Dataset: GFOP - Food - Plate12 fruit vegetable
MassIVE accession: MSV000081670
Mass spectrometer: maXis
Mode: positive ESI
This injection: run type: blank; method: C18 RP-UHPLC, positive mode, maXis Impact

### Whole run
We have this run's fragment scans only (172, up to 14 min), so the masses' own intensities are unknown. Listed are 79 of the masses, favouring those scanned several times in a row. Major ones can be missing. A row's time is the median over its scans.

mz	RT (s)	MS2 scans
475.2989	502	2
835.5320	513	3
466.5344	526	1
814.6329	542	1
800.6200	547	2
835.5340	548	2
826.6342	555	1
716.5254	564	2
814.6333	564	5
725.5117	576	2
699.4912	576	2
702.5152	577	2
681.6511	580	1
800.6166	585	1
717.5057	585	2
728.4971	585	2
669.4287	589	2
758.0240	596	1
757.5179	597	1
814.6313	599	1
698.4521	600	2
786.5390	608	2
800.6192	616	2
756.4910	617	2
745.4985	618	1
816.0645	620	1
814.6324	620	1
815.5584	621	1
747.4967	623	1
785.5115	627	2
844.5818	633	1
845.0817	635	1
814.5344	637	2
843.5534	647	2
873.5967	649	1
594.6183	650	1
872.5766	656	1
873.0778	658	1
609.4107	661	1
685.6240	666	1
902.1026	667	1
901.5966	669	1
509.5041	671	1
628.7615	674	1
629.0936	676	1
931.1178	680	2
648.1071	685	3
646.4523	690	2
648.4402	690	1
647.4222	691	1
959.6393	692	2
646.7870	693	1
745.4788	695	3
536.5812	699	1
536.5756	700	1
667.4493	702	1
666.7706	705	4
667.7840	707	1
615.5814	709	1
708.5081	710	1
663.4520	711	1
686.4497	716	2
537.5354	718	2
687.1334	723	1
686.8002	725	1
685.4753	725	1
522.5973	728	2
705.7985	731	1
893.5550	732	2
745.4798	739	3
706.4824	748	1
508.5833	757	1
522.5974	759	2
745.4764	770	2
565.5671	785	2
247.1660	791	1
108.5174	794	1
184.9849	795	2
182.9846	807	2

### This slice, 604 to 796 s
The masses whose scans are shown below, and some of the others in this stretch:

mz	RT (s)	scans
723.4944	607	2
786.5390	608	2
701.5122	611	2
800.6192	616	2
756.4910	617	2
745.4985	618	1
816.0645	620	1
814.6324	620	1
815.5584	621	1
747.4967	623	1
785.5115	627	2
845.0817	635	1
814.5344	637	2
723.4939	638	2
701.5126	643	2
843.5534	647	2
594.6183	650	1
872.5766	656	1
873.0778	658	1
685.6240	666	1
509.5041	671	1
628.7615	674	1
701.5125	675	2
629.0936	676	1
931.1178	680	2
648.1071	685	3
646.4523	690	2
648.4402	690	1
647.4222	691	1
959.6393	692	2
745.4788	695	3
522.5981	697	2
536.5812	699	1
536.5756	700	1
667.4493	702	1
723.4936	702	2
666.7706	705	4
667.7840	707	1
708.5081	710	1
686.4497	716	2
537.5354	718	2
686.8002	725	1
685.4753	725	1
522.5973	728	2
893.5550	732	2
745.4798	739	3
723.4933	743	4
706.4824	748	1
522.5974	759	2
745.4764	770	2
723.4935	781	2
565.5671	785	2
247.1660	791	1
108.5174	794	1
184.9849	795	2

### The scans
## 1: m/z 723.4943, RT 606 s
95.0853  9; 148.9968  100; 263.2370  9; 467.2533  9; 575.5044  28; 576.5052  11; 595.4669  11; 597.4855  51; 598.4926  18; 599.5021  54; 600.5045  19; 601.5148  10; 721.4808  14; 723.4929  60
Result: [M+Na]+ of C39H73O8P; a weak lead is 1-palmitoyl-2-linoleoyl-glycero-3-phosphoethanol, CCCCCC=CCC=CCCCCCCCC(=O)OC(COC(=O)CCCCCCCCCCCCCCC)COP(=O)(O)OCC or something close to it. Confidence 0.58.
Fragment ions:
- 95.0853 C7H11+
- 148.9968 C2H7NaO4P+
- 263.2370 C18H31O+
- 467.2533 C23H41NaO6P+
- 598.4926 C37H67NaO4+•
- 599.5021 C37H68NaO4+
- 601.5148 C37H70NaO4+
- 723.4929 precursor

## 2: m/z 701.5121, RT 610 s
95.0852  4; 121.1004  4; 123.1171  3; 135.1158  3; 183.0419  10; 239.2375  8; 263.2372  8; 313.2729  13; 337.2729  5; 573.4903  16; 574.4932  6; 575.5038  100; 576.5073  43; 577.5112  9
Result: [M+H]+ of C39H73O8P; a weak lead is 1-palmitoyl-2-linoleoyl-glycero-3-phosphoethanol, CCCCCC=CCC=CCCCCCCCC(=O)OC(COC(=O)CCCCCCCCCCCCCCC)COP(=O)(O)OCC or something close to it. Confidence 0.56. Likely class: Glycerophospholipids.
Fragment ions:
- 95.0852 C7H11+
- 183.0419 C5H12O5P+
- 239.2375 C16H31O+
- 263.2372 C18H31O+
- 313.2729 C19H37O3+
- 337.2729 C21H37O3+
- 573.4903 C37H65O4+
- 575.5038 C37H67O4+

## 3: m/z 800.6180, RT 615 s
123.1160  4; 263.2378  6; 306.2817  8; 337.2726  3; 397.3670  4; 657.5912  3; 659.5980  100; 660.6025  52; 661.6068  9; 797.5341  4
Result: Fragments are those of a phosphatidylethanolamine. Mass fits PE 40:2, C45H86NO8P, as [M+H]+.
Fragment ions:
- 263.2378 C18H31O+
- 659.5980 C43H79O4+
- 660.6025 C39H83NO4P+

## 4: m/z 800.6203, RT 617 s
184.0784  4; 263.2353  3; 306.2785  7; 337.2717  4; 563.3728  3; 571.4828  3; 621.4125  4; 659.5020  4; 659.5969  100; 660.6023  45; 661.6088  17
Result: PE 40:2, C45H86NO8P, [M+H]+; phosphatidylethanolamine by its class-specific fragments. Only the total of carbons and double bonds is known.
Fragment ions:
- 306.2785 C20H36NO+
- 337.2717 C21H37O3+
- 659.5969 C43H79O4+

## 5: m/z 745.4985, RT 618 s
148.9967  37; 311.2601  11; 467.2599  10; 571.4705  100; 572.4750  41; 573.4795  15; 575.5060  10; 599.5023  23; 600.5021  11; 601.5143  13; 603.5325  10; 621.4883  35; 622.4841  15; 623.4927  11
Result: Tentative composition C38H75NaO10P+.
Fragment ions:
- 148.9967 C2H7NaO4P+
- 311.2601 C19H35O3+
- 575.5060 C37H67O4+
- 601.5143 C37H70NaO4+
- 603.5325 C37H72NaO4+
- 621.4883 C34H70O7P+
- 622.4841 C37H66O7+•

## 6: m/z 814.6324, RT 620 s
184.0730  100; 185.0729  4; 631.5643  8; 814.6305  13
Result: Level 3: PC 38:2 | C46H88NO8P | [M+H]+.
Fragment ions:
- 184.0730 C5H15NO4P+
- 631.5643 C41H75O4+
- 814.6305 precursor

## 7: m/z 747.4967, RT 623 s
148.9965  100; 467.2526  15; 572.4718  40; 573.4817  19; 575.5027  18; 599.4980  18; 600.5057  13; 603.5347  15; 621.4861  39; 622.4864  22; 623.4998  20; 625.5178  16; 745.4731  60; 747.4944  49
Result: C41H73NaO8P+; most likely C41H73O8P as [M+Na]+. No structure assigned. Confidence 0.89. Likely class: Glycerophospholipids.
Fragment ions:
- 148.9965 C2H7NaO4P+
- 623.4998 C39H68NaO4+
- 625.5178 C39H70NaO4+
- 747.4944 precursor

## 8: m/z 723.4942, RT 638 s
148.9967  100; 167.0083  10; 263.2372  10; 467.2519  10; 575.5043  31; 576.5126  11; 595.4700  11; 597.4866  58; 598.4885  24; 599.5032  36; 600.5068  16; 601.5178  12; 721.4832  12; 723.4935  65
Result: [M+Na]+ of C39H73O8P; a weak lead is CCCCCC=CCC=CCCCCCCCC(=O)OCC(COP(=O)(O)OCC)OC(=O)CCCCCCCCCCCCCCC or something close to it. Confidence 0.53. Likely class: Glycerophospholipids.
Fragment ions:
- 148.9967 C2H7NaO4P+
- 167.0083 C2H9NaO5P+
- 263.2372 C18H31O+
- 467.2519 C23H41NaO6P+
- 599.5032 C37H68NaO4+
- 601.5178 C37H70NaO4+
- 723.4935 precursor

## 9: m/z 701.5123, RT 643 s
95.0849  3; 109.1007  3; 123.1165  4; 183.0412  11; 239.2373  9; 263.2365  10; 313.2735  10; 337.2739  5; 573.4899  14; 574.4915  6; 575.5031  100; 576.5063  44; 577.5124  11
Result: [M+H]+ of C39H73O8P; a weak lead is 1-palmitoyl-2-linoleoyl-glycero-3-phosphoethanol, CCCCCC=CCC=CCCCCCCCC(=O)OC(COC(=O)CCCCCCCCCCCCCCC)COP(=O)(O)OCC or something close to it. Confidence 0.56. Likely class: Glycerophospholipids.
Fragment ions:
- 183.0412 C5H12O5P+
- 239.2373 C16H31O+
- 263.2365 C18H31O+
- 313.2735 C19H37O3+
- 337.2739 C21H37O3+
- 573.4899 C37H65O4+
- 575.5031 C37H67O4+

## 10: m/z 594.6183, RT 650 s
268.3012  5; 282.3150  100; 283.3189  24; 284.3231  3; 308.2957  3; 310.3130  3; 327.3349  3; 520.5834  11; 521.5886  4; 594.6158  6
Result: Tentative composition C39H80NO2+. Confidence 0.72.
Fragment ions:
- 268.3012 C18H38N+
- 282.3150 C19H40N+
- 520.5834 C36H74N+
- 594.6158 precursor

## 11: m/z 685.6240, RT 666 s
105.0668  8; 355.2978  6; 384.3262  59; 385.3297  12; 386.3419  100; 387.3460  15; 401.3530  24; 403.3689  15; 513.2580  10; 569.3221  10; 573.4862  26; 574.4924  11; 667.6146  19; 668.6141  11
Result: Tentative composition C44H81N2O3+. Confidence 0.59.
Fragment ions:
- 105.0668 C3H9N2O2+
- 384.3262 C26H42NO+
- 386.3419 C26H44NO+
- 401.3530 C26H45N2O+
- 403.3689 C26H47N2O+
- 667.6146 C44H79N2O2+
Candidates for C44H80N2O3 [M+H]+, with the chance of each:
- CCCCCCCCCCCCCCCCCC(=O)NCc1cccc(CNC(=O)CCCCCCCCCCC(O)CCCCCC)c1: 0.26
- not listed: 0.74

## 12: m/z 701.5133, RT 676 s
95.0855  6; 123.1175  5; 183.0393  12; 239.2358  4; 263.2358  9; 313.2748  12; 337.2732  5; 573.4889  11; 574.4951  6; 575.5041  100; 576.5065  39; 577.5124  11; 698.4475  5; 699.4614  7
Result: [M+H]+ of C39H73O8P; a weak lead is 1-palmitoyl-2-linoleoyl-glycero-3-phosphoethanol, CCCCCC=CCC=CCCCCCCCC(=O)OC(COC(=O)CCCCCCCCCCCCCCC)COP(=O)(O)OCC or something close to it. Confidence 0.55. Likely class: Glycerophospholipids.
Fragment ions:
- 95.0855 C7H11+
- 123.1175 C9H15+
- 239.2358 C16H31O+
- 263.2358 C18H31O+
- 313.2748 C19H37O3+
- 337.2732 C21H37O3+
- 573.4889 C37H65O4+
- 575.5041 C37H67O4+

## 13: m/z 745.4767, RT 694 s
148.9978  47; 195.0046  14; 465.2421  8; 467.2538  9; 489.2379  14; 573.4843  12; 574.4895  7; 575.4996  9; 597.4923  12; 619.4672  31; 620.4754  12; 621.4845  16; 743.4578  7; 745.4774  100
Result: Formula candidates: C38H70N2O10P+ 0.08.

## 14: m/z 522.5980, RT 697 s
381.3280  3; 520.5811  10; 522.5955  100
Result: Tentative composition C36H76N+.

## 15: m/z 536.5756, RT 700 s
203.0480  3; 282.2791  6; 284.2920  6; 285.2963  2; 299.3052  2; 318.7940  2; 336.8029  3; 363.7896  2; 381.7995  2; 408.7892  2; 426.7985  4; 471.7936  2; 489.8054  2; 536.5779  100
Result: The ion is C36H74NO+. A better scan would help confirm this.

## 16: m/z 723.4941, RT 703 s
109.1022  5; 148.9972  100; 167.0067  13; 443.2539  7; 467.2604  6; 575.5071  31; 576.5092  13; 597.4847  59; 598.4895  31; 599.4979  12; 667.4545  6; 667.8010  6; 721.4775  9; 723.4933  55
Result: [M+Na]+ of C39H73O8P; a weak lead is CCCCCC=CCC=CCCCCCCCC(=O)OCC(COP(=O)(O)OCC)OC(=O)CCCCCCCCCCCCCCC or something close to it. Confidence 0.53. Likely class: Glycerophospholipids.
Fragment ions:
- 109.1022 C8H13+
- 148.9972 C2H7NaO4P+
- 575.5071 C37H67O4+
- 598.4895 C37H67NaO4+•
- 599.4979 C37H68NaO4+
- 723.4933 precursor

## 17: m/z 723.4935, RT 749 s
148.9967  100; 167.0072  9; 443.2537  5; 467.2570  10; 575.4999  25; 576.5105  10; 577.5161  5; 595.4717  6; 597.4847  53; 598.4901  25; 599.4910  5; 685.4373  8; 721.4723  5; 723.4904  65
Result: [M+Na]+ of C39H73O8P; a weak lead is CCCCCC=CCC=CCCCCCCCC(=O)OCC(COP(=O)(O)OCC)OC(=O)CCCCCCCCCCCCCCC or something close to it. Confidence 0.53. Likely class: Glycerophospholipids.
Fragment ions:
- 148.9967 C2H7NaO4P+
- 167.0072 C2H9NaO5P+
- 723.4904 precursor

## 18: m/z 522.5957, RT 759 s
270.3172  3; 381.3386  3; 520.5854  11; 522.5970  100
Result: The ion is C36H76N+. A better scan would help confirm this.

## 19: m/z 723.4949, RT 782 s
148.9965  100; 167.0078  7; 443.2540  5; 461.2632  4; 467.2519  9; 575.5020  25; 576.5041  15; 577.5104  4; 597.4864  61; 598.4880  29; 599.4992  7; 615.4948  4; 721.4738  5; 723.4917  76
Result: [M+Na]+ of C39H73O8P; a weak lead is CCCCCC=CCC=CCCCCCCCC(=O)OCC(COP(=O)(O)OCC)OC(=O)CCCCCCCCCCCCCCC or something close to it. Confidence 0.53. Likely class: Glycerophospholipids.
Fragment ions:
- 148.9965 C2H7NaO4P+
- 167.0078 C2H9NaO5P+
- 461.2632 C21H43NaO7P+
- 467.2519 C23H41NaO6P+
- 599.4992 C37H68NaO4+
- 723.4917 precursor

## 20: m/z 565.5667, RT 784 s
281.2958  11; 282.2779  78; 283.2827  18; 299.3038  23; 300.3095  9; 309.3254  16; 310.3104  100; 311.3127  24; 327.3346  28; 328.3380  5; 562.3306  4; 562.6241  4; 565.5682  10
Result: [M+H]+ of C36H72N2O2; a weak lead is N-[2-(hexadecanoylamino)ethyl]octadecanamide, CCCCCCCCCCCCCCCCCC(=O)NCCNC(=O)CCCCCCCCCCCCCCC or something close to it. Confidence 0.58. Likely class: Fatty Acyls.
Fragment ions:
- 281.2958 C18H37N2+
- 282.2779 C18H36NO+
- 299.3038 C18H39N2O+
- 309.3254 C20H41N2+
- 310.3104 C20H40NO+
- 565.5682 precursor

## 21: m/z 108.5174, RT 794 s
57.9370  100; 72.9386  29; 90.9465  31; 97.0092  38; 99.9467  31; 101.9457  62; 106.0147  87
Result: Likely inorganic or metal-containing ion. A better scan would help confirm this. Confidence 0.74.

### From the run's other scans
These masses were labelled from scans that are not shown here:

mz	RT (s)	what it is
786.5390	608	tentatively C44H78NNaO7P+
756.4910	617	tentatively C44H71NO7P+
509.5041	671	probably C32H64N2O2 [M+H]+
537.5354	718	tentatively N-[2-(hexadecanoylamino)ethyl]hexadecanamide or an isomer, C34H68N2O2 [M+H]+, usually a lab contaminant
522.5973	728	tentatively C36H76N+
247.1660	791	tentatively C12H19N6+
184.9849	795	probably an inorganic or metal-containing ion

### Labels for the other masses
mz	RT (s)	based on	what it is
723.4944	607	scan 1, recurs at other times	tentatively 1-palmitoyl-2-linoleoyl-glycero-3-phosphoethanol or an isomer, C39H73O8P [M+Na]+ (perhaps background, or a peak's tail)
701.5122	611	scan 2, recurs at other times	tentatively 1-palmitoyl-2-linoleoyl-glycero-3-phosphoethanol or an isomer, C39H73O8P [M+H]+ (perhaps background, or a peak's tail)
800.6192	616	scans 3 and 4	PE 40:2, C45H86NO8P [M+H]+
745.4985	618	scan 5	tentatively C38H75NaO10P+
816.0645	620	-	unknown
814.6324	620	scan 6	PC 38:2, C46H88NO8P [M+H]+
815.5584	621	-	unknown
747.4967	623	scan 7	probably C41H73O8P [M+Na]+
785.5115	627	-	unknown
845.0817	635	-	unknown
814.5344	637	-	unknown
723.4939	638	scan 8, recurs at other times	tentatively CCCCCC=CCC=CCCCCCCCC(=O)OCC(COP(=O)(O)OCC)OC(=O)CCCCCCCCCCCCCCC or an isomer, C39H73O8P [M+Na]+ (perhaps background, or a peak's tail)
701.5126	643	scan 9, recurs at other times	tentatively 1-palmitoyl-2-linoleoyl-glycero-3-phosphoethanol or an isomer, C39H73O8P [M+H]+ (perhaps background, or a peak's tail)
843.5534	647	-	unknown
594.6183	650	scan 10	tentatively C39H80NO2+
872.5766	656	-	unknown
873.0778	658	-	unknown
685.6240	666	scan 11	tentatively C44H81N2O3+
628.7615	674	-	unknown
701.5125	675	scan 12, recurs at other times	tentatively 1-palmitoyl-2-linoleoyl-glycero-3-phosphoethanol or an isomer, C39H73O8P [M+H]+ (perhaps background, or a peak's tail)
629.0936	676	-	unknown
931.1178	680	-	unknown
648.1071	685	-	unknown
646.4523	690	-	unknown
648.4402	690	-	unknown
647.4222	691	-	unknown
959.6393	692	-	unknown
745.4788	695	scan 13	unknown
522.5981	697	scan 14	tentatively C36H76N+
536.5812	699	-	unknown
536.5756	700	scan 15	probably C36H74NO+
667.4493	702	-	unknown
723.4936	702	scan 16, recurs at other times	tentatively CCCCCC=CCC=CCCCCCCCC(=O)OCC(COP(=O)(O)OCC)OC(=O)CCCCCCCCCCCCCCC or an isomer, C39H73O8P [M+Na]+ (perhaps background, or a peak's tail)
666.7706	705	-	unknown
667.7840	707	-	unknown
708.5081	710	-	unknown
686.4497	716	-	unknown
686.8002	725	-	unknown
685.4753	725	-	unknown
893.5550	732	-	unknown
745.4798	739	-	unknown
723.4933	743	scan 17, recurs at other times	tentatively CCCCCC=CCC=CCCCCCCCC(=O)OCC(COP(=O)(O)OCC)OC(=O)CCCCCCCCCCCCCCC or an isomer, C39H73O8P [M+Na]+ (perhaps background, or a peak's tail)
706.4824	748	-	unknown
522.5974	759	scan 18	probably C36H76N+
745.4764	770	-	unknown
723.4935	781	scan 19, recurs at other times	tentatively CCCCCC=CCC=CCCCCCCCC(=O)OCC(COP(=O)(O)OCC)OC(=O)CCCCCCCCCCCCCCC or an isomer, C39H73O8P [M+Na]+ (perhaps background, or a peak's tail)
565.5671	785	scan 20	tentatively N-[2-(hexadecanoylamino)ethyl]octadecanamide or an isomer, C36H72N2O2 [M+H]+, usually a lab contaminant
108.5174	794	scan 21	probably an inorganic or metal-containing ion